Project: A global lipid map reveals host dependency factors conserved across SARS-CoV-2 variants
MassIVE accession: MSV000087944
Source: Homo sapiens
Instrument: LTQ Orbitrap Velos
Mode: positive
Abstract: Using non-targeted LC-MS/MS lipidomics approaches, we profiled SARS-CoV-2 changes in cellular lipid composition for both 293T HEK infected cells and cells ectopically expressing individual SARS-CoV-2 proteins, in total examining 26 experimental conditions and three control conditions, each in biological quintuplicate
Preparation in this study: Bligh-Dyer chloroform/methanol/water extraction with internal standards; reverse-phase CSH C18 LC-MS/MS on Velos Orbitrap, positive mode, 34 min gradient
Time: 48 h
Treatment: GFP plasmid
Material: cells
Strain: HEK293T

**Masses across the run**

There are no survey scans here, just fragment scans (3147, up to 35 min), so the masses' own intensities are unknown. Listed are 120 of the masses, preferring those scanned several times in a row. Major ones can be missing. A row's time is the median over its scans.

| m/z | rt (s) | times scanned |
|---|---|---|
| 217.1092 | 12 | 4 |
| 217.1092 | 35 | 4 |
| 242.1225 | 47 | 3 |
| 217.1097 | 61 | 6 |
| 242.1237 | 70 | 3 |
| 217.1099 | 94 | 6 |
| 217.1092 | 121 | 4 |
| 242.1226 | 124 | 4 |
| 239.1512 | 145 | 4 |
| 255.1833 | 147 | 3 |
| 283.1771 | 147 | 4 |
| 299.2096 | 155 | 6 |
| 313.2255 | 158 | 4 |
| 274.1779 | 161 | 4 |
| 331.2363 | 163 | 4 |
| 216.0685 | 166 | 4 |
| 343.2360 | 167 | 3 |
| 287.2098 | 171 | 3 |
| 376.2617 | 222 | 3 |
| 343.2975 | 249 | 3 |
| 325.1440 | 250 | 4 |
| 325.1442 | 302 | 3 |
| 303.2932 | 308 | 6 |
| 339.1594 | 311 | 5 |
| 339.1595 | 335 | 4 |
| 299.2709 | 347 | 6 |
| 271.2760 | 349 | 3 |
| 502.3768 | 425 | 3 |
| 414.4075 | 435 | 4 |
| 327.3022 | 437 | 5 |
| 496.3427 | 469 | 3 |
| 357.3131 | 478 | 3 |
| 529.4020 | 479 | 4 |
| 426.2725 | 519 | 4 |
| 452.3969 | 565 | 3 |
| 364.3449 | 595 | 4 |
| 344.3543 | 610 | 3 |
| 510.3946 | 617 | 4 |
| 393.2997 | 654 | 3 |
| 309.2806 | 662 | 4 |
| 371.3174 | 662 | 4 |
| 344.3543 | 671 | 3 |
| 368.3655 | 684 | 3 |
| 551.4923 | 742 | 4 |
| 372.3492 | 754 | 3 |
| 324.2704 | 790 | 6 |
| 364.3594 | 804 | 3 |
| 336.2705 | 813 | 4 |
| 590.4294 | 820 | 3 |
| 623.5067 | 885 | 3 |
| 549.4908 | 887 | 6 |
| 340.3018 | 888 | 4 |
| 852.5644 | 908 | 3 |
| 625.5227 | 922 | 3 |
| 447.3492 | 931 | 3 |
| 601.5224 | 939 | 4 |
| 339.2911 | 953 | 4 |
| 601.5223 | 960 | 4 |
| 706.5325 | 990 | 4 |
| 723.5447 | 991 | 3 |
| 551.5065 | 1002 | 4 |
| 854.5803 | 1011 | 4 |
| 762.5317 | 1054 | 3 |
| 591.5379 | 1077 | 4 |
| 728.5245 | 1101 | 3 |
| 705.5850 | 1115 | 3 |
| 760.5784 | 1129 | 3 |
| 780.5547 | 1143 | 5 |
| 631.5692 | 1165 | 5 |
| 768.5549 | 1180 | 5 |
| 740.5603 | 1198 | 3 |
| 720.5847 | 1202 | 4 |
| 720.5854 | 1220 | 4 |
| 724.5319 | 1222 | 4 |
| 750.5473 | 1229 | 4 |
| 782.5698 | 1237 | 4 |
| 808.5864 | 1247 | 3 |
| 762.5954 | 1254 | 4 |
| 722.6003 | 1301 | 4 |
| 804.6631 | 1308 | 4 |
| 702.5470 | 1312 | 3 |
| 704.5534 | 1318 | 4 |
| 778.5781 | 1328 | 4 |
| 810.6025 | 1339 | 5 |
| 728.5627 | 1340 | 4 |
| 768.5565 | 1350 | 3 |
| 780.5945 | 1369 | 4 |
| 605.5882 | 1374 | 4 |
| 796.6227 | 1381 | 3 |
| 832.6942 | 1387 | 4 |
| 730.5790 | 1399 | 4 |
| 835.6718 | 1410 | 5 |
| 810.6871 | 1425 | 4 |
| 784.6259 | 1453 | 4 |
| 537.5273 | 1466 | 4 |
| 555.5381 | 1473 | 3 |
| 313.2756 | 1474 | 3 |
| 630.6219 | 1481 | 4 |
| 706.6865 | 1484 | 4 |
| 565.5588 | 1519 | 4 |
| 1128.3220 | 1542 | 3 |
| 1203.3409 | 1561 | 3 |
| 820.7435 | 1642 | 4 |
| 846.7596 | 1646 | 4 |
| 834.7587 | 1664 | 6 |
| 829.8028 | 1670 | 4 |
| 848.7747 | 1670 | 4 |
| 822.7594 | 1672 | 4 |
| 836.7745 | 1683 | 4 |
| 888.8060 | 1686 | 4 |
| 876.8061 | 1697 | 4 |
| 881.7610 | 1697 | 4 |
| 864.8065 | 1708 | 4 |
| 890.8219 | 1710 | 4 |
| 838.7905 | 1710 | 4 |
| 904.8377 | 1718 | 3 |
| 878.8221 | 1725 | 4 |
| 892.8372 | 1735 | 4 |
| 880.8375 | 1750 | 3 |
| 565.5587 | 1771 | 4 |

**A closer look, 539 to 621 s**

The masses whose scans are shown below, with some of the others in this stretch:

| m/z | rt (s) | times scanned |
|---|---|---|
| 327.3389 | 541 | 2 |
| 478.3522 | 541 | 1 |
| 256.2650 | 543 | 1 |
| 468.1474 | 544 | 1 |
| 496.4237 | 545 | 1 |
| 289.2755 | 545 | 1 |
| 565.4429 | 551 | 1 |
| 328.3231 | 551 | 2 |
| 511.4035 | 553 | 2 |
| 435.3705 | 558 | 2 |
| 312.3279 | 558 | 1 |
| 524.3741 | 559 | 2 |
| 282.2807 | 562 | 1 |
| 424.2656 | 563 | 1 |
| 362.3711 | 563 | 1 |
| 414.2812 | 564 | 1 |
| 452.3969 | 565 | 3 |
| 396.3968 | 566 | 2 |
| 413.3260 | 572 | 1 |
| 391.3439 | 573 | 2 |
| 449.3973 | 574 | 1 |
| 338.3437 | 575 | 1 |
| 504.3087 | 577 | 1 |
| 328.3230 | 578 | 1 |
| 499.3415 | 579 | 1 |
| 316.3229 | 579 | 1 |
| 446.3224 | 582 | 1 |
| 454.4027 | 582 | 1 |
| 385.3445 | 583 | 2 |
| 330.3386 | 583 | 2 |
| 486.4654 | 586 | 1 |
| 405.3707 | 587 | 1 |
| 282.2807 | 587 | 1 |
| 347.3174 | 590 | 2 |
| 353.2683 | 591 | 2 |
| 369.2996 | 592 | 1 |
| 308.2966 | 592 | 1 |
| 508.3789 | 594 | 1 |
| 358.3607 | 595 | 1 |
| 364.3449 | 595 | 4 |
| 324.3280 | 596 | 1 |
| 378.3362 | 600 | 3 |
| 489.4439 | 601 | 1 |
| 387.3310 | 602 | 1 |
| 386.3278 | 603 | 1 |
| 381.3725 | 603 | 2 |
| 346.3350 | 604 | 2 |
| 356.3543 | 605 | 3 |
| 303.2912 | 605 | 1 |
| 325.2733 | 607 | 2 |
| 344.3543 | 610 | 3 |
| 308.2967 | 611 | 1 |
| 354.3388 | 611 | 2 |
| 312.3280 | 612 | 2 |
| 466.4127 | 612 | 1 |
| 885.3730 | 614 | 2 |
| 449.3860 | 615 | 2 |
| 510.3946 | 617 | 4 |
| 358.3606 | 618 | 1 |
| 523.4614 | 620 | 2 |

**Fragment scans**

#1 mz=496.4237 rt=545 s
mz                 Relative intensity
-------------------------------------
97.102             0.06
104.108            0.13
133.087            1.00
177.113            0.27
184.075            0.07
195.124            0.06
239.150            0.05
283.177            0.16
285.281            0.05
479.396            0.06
[M+NH4]+ of C26H54O7; a weak lead is 3,6,9,12,15,18-Hexaoxadotriacontan-1-ol, CCCCCCCCCCCCCCOCCOCCOCCOCCOCCOCCO or something close to it.
Candidates for C26H54O7 [M+NH4]+, with the chance of each: 41% 3,6,9,12,15,18-Hexaoxadotriacontan-1-ol, CCCCCCCCCCCCCCOCCOCCOCCOCCOCCOCCO | 7% CCCCCCCCCCCCC(C)OCCOCCOCCOCCOCCOCCO (in silico) | 52% other
Fragment ions: 479.396 C26H55O7+ loss of NH3 | 283.177 C12H27O7+ | 239.150 C10H23O6+ | 195.124 C8H19O5+ | 97.102 C7H13+

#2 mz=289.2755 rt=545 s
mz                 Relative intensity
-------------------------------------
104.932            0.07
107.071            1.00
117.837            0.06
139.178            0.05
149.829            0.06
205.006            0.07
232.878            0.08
Tentative composition C17H37O3+. A better scan would help confirm this.
Candidates for C17H36O3 [M+H]+, with the chance of each: 14% 2-[2-(11-methyldodecoxy)ethoxy]ethanol, CC(C)CCCCCCCCCCOCCOCCO | 8% 2-(2-tridecoxyethoxy)ethanol, CCCCCCCCCCCCCOCCOCCO | 4% 2-(2-tridecan-5-yloxyethoxy)ethanol, CCCCCCCCC(CCCC)OCCOCCO | 3% 2-(2-tridecan-6-yloxyethoxy)ethanol, CCCCCCCC(CCCCC)OCCOCCO | 3% 2-(2-tridecan-3-yloxyethoxy)ethanol, CCCCCCCCCCC(CC)OCCOCCO | 68% other
Fragment ions: 107.071 C4H11O3+

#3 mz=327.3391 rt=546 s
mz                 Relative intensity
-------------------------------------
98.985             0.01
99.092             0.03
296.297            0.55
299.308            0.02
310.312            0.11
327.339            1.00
Likely formula C20H42N2O ([M+H]+, ion C20H43N2O+).
Candidates for C20H42N2O [M+H]+, with the chance of each: 29% N-[3-(methylamino)propyl]hexadecanamide, CCCCCCCCCCCCCCCC(=O)NCCCNC | 71% other
Fragment ions: 327.339 C20H43N2O+ precursor | 310.312 C20H40NO+ loss of NH3 | 296.297 C19H38NO+ loss of CH5N | 99.092 C5H11N2+

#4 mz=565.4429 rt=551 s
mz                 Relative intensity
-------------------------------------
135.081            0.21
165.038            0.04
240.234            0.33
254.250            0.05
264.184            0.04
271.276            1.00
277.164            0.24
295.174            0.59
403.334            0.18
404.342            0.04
Candidate ion formulas, none certain: C33H61N2O3S+, score 0.78. The first would be C33H60N2O3S as [M+H]+. Assuming C33H61N2O3S+: peaks explained: 403.334 C25H43N2O2+, 295.174 C17H27O2S+, 277.164 C17H25OS+, 271.276 C16H35N2O+, 254.250 C16H32NO+, 240.234 C15H30NO+, 135.081 C9H11O+.

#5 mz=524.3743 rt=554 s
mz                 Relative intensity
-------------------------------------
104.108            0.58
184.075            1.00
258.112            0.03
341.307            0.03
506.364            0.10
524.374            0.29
Level 3: LPC 18:0 | C26H54NO7P | [M+H]+.
Fragment ions: 524.374 C26H55NO7P+ precursor | 506.364 C26H53NO6P+ loss of H2O | 184.075 C5H15NO4P+ | 104.108 C5H14NO+

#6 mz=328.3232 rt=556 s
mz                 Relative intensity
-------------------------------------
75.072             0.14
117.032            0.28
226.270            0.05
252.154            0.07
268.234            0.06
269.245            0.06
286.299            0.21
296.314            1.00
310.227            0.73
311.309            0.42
Tentative composition C20H42NO2+. Much of the strong signal is not assigned to this ion.

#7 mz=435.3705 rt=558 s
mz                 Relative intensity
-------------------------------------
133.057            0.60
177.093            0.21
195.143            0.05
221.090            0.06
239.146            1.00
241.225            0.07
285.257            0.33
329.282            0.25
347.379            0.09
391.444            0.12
Composition C24H51O6+; not identified further. A better scan would help confirm this. Much of the strong signal is not assigned to this ion.

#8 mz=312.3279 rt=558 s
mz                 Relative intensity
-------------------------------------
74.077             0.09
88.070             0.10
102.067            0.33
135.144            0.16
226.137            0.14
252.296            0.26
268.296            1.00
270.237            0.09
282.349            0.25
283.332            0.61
Tentative composition C20H42NO+. A better scan would help confirm this. Much of the strong signal is not assigned to this ion.

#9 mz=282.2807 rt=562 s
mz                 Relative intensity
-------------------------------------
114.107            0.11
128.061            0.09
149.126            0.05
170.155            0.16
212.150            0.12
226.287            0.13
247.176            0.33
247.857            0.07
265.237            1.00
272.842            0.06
Tentative composition C18H36NO+. Much of the strong signal is not assigned to this ion.

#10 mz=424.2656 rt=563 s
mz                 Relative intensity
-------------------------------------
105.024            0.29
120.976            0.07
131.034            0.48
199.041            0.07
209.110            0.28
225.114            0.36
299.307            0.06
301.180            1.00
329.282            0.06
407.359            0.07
Composition C30H34NO+; not identified further. A better scan would help confirm this.

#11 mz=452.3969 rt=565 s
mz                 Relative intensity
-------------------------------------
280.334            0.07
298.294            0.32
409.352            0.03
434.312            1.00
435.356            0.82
Composition C24H54NO6+; not identified further. A better scan would help confirm this.

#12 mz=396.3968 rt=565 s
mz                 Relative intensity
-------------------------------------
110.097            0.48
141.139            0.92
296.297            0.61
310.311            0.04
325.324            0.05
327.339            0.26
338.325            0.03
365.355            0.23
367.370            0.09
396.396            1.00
Likely formula C24H49N3O ([M+H]+, ion C24H50N3O+).
Fragment ions: 396.396 C24H50N3O+ precursor | 367.370 C23H47N2O+ loss of CH3N | 365.355 C23H45N2O+ loss of CH5N | 327.339 C20H43N2O+ loss of C4H7N | 325.324 C20H41N2O+ loss of C4H9N | 296.297 C19H38NO+ | 141.139 C8H17N2+ | 110.097 C7H12N+

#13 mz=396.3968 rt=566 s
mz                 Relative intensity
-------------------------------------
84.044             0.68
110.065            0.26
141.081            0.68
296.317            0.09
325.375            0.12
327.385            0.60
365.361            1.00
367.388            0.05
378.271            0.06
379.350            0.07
Composition C24H50N3O+; not identified further. A better scan would help confirm this. Much of the strong signal is not assigned to this ion.

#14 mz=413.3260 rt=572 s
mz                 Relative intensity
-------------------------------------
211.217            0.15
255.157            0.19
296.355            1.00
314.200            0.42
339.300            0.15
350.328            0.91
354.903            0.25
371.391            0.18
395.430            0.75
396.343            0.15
Composition C22H46NaO5+; not identified further. Another ion of the same compound would help confirm this. Much of the strong signal is not assigned to this ion.

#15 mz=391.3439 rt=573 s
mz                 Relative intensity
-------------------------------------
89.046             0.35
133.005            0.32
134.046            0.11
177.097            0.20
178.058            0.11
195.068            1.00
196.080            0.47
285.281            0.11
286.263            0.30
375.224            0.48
Composition C22H47O5+; not identified further. A better scan would help confirm this. Much of the strong signal is not assigned to this ion.

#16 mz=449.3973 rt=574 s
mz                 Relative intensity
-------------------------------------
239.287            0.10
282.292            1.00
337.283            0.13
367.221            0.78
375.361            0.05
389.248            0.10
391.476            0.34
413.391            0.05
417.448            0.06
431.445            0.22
Tentative composition C24H53N2O5+. Another ion of the same compound would help confirm this. Much of the strong signal is not assigned to this ion.

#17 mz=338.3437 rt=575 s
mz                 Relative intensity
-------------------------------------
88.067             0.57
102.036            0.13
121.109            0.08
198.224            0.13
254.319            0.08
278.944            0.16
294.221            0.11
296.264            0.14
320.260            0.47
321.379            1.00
Tentative composition C22H44NO+. A better scan would help confirm this. Much of the strong signal is not assigned to this ion.

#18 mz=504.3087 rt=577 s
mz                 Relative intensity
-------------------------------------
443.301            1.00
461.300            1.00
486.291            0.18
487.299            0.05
Tentative composition C23H48NNaO7P+. A better scan would help confirm this.

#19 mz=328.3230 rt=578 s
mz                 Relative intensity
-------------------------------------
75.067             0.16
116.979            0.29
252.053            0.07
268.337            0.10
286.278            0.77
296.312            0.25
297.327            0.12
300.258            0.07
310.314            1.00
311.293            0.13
Composition C20H42NO2+; not identified further. Much of the strong signal is not assigned to this ion.

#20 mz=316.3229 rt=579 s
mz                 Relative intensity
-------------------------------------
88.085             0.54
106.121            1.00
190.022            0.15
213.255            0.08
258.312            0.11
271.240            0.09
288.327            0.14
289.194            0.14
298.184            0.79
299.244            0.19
Tentative composition C19H42NO2+. Much of the strong signal is not assigned to this ion.

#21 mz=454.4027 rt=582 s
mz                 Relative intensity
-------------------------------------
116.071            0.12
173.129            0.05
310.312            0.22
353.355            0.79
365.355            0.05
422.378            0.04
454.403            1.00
Tentative composition C26H52N3O3+.
Fragment ions: 454.403 C26H52N3O3+ precursor | 422.378 C25H48N3O2+ loss of CH4O | 365.355 C23H45N2O+ loss of C3H7NO2 | 353.355 C22H45N2O+ | 310.312 C20H40NO+ | 173.129 C8H17N2O2+ | 116.071 C5H10NO2+

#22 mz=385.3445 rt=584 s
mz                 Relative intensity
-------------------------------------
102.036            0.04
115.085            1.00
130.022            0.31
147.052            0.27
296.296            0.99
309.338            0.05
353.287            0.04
Tentative composition C22H45N2O3+. Much of the strong signal is not assigned to this ion.

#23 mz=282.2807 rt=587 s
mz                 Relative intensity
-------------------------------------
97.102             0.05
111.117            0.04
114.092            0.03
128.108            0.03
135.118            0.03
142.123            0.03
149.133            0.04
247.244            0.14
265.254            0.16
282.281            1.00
Tentatively the lipid FA 18:1 amide (C18H35NO, [M+H]+).
Fragment ions: 282.281 C18H36NO+ precursor | 265.254 C18H33O+ loss of NH3 | 247.244 C18H31+ loss of H2O + NH3 | 149.133 C11H17+ | 142.123 C8H16NO+ | 135.118 C10H15+ | 128.108 C7H14NO+ | 114.092 C6H12NO+ | 111.117 C8H15+ | 97.102 C7H13+

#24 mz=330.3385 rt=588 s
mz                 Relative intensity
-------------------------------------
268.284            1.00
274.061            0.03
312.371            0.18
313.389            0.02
Composition C20H44NO2+; not identified further. A better scan would help confirm this. Much of the strong signal is not assigned to this ion.

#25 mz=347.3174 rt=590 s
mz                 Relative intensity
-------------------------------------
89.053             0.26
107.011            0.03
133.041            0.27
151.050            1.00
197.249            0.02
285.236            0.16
Composition C20H43O4+; not identified further. A better scan would help confirm this. Much of the strong signal is not assigned to this ion.

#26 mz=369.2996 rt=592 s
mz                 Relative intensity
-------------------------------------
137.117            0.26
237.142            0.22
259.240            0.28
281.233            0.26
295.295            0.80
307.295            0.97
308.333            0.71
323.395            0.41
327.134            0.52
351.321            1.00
Composition C20H42NaO4+; not identified further. Another ion of the same compound would help confirm this. Much of the strong signal is not assigned to this ion.

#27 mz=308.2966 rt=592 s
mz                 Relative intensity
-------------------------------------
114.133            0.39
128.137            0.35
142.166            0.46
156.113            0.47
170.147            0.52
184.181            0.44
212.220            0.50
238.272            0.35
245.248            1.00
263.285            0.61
Tentative composition C20H38NO+. A better scan would help confirm this. Much of the strong signal is not assigned to this ion.

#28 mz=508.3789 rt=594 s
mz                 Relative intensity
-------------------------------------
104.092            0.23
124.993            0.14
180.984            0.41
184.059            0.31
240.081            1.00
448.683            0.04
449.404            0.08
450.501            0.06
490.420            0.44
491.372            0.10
Tentative composition C26H55NO6P+. A better scan would help confirm this.

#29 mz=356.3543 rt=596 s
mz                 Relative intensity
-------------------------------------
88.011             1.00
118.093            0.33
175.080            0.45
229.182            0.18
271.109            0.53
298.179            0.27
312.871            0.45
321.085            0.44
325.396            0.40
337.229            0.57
Composition C22H46NO2+; not identified further. Much of the strong signal is not assigned to this ion.

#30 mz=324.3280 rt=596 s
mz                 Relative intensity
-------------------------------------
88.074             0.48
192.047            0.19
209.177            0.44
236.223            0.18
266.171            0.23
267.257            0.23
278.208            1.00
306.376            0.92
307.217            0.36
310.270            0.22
Tentative composition C21H42NO+. A better scan would help confirm this. Much of the strong signal is not assigned to this ion.

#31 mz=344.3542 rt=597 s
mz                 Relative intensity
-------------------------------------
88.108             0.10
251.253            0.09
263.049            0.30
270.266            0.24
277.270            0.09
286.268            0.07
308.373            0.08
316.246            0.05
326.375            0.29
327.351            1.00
Composition C21H46NO2+; not identified further.

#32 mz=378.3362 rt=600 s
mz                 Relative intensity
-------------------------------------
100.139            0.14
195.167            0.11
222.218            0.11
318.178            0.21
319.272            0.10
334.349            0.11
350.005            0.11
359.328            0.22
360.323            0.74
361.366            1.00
Composition C22H45NNaO2+; not identified further. Another ion of the same compound would help confirm this. Much of the strong signal is not assigned to this ion.

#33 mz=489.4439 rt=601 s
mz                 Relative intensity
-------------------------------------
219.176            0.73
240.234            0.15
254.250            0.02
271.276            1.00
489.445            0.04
Composition C31H57N2O2+; not identified further.
Fragment ions: 489.445 C31H57N2O2+ precursor | 271.276 C16H35N2O+ | 240.234 C15H30NO+ | 219.176 C15H23O+

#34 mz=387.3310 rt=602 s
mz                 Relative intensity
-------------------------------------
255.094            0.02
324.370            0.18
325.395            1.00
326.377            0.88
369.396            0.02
Tentative composition C22H44NO4+. What was isolated is the M+1 isotope of that ion.

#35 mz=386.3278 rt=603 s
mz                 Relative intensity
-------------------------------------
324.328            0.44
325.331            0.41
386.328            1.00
Tentative composition C22H44NO4+. A better scan would help confirm this.
Fragment ions: 386.328 C22H44NO4+ precursor | 324.328 C21H42NO+ loss of CH2O3

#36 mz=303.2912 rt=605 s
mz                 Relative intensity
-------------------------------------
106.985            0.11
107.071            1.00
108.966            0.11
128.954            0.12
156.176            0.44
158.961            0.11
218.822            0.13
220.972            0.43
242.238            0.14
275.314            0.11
Composition C18H39O3+; not identified further. A better scan would help confirm this.

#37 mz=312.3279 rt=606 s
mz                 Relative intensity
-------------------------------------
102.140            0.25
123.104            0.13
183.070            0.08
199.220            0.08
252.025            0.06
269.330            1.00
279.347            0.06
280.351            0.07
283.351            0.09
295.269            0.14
Tentative composition C20H42NO+. Another ion of the same compound would help confirm this. Much of the strong signal is not assigned to this ion.

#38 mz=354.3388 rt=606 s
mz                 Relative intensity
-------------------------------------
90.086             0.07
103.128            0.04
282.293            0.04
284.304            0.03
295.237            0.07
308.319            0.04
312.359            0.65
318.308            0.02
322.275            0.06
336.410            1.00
Tentative composition C22H44NO2+. A better scan would help confirm this. Much of the strong signal is not assigned to this ion.

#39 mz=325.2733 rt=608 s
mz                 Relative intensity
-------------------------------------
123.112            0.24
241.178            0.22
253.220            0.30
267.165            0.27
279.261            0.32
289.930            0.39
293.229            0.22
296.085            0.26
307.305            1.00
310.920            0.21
Composition C18H38NaO3+; not identified further. Another ion of the same compound would help confirm this. Much of the strong signal is not assigned to this ion.

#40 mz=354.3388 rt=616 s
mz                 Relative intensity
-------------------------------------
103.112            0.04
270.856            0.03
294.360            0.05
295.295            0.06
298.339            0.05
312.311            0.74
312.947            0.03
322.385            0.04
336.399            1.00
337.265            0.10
Tentative composition C22H44NO2+. A better scan would help confirm this. Much of the strong signal is not assigned to this ion.

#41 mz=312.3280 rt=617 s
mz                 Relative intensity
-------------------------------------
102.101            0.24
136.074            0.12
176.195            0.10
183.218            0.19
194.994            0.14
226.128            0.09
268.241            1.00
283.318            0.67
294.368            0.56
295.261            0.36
Tentative composition C20H42NO+. A better scan would help confirm this. Much of the strong signal is not assigned to this ion.

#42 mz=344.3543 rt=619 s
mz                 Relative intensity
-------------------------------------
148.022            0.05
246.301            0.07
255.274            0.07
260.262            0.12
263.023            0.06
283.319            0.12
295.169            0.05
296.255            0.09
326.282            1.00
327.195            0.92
Tentative composition C21H46NO2+. Much of the strong signal is not assigned to this ion.

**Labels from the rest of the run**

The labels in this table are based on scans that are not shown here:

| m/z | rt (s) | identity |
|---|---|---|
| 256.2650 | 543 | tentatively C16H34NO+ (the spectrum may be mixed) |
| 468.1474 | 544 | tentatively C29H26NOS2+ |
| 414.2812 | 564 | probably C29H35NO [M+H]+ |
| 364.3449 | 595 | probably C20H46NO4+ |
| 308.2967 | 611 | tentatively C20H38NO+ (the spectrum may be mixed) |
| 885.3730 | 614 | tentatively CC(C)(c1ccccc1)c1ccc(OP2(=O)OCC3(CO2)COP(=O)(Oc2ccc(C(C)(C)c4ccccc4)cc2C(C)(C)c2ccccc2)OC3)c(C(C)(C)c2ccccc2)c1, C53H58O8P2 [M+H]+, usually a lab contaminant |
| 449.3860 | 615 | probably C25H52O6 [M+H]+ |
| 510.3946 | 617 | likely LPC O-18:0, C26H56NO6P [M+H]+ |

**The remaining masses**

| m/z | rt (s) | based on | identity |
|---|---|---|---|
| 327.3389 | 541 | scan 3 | probably C20H42N2O [M+H]+ |
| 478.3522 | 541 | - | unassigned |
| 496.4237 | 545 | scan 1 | tentatively 3,6,9,12,15,18-Hexaoxadotriacontan-1-ol or an isomer, C26H54O7 [M+NH4]+, usually a lab contaminant |
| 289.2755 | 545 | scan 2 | tentatively C17H37O3+ |
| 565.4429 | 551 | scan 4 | unassigned |
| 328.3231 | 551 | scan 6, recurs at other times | tentatively C20H42NO2+ (the spectrum may be mixed) (perhaps background, or a peak's tail) |
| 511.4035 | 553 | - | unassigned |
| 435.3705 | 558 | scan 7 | probably C24H51O6+ (the spectrum may be mixed) |
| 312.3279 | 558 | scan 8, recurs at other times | tentatively C20H42NO+ (the spectrum may be mixed) (perhaps background, or a peak's tail) |
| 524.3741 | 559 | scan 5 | LPC 18:0, C26H54NO7P [M+H]+ |
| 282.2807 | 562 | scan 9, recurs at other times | tentatively C18H36NO+ (the spectrum may be mixed) (perhaps background, or a peak's tail) |
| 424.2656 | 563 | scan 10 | probably C30H34NO+ |
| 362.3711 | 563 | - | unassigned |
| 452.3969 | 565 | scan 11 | probably C24H54NO6+ |
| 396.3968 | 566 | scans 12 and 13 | probably C24H49N3O [M+H]+ |
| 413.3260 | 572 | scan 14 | probably C22H46NaO5+ (the spectrum may be mixed) |
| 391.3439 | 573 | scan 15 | probably C22H47O5+ (the spectrum may be mixed) |
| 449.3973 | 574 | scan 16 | tentatively C24H53N2O5+ (the spectrum may be mixed) |
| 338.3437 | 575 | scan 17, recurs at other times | tentatively C22H44NO+ (the spectrum may be mixed) (perhaps background, or a peak's tail) |
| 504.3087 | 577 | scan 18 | tentatively C23H48NNaO7P+ |
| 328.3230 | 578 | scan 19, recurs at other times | probably C20H42NO2+ (the spectrum may be mixed) (perhaps background, or a peak's tail) |
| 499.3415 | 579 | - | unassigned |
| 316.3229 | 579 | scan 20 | tentatively C19H42NO2+ (the spectrum may be mixed) |
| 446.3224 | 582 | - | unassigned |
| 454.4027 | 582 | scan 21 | tentatively C26H52N3O3+ |
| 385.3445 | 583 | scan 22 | tentatively C22H45N2O3+ (the spectrum may be mixed) |
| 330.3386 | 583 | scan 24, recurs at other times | probably C20H44NO2+ (the spectrum may be mixed) (perhaps background, or a peak's tail) |
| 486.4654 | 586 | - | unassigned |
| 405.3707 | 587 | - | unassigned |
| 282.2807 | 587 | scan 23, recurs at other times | tentatively FA 18:1 amide, C18H35NO [M+H]+, usually a lab contaminant (perhaps background, or a peak's tail) |
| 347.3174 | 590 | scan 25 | probably C20H43O4+ (the spectrum may be mixed) |
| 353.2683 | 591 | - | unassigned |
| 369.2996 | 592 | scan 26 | probably C20H42NaO4+ (the spectrum may be mixed) |
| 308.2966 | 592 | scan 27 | tentatively C20H38NO+ (the spectrum may be mixed) |
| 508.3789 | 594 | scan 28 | tentatively C26H55NO6P+ |
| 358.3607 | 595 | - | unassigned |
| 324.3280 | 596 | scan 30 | tentatively C21H42NO+ (the spectrum may be mixed) |
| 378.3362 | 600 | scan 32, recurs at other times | probably C22H45NNaO2+ (the spectrum may be mixed) (perhaps background, or a peak's tail) |
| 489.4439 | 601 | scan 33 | C31H57N2O2+ |
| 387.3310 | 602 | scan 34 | perhaps an isotope peak of C22H44NO4+ |
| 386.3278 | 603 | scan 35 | tentatively C22H44NO4+ |
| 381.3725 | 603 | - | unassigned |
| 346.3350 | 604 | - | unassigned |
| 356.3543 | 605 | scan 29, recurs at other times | probably C22H46NO2+ (the spectrum may be mixed) (perhaps background, or a peak's tail) |
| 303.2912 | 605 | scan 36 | probably C18H39O3+ |
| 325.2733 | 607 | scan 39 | probably C18H38NaO3+ (the spectrum may be mixed) |
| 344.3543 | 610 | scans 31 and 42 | C21H46NO2+ |
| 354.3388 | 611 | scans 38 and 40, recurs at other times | tentatively C22H44NO2+ (the spectrum may be mixed) (perhaps background, or a peak's tail) |
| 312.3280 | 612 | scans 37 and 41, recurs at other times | tentatively C20H42NO+ (the spectrum may be mixed) (perhaps background, or a peak's tail) |
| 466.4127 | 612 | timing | probably [M+NH4]+ of the molecule that gives 449.3860 (C25H52O6) |
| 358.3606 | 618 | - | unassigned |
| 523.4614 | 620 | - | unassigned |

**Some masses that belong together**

- At 615 s, 2 masses probably come from one molecule, C25H52O6: 449.3860 [M+H]+ and 466.4127 [M+NH4]+.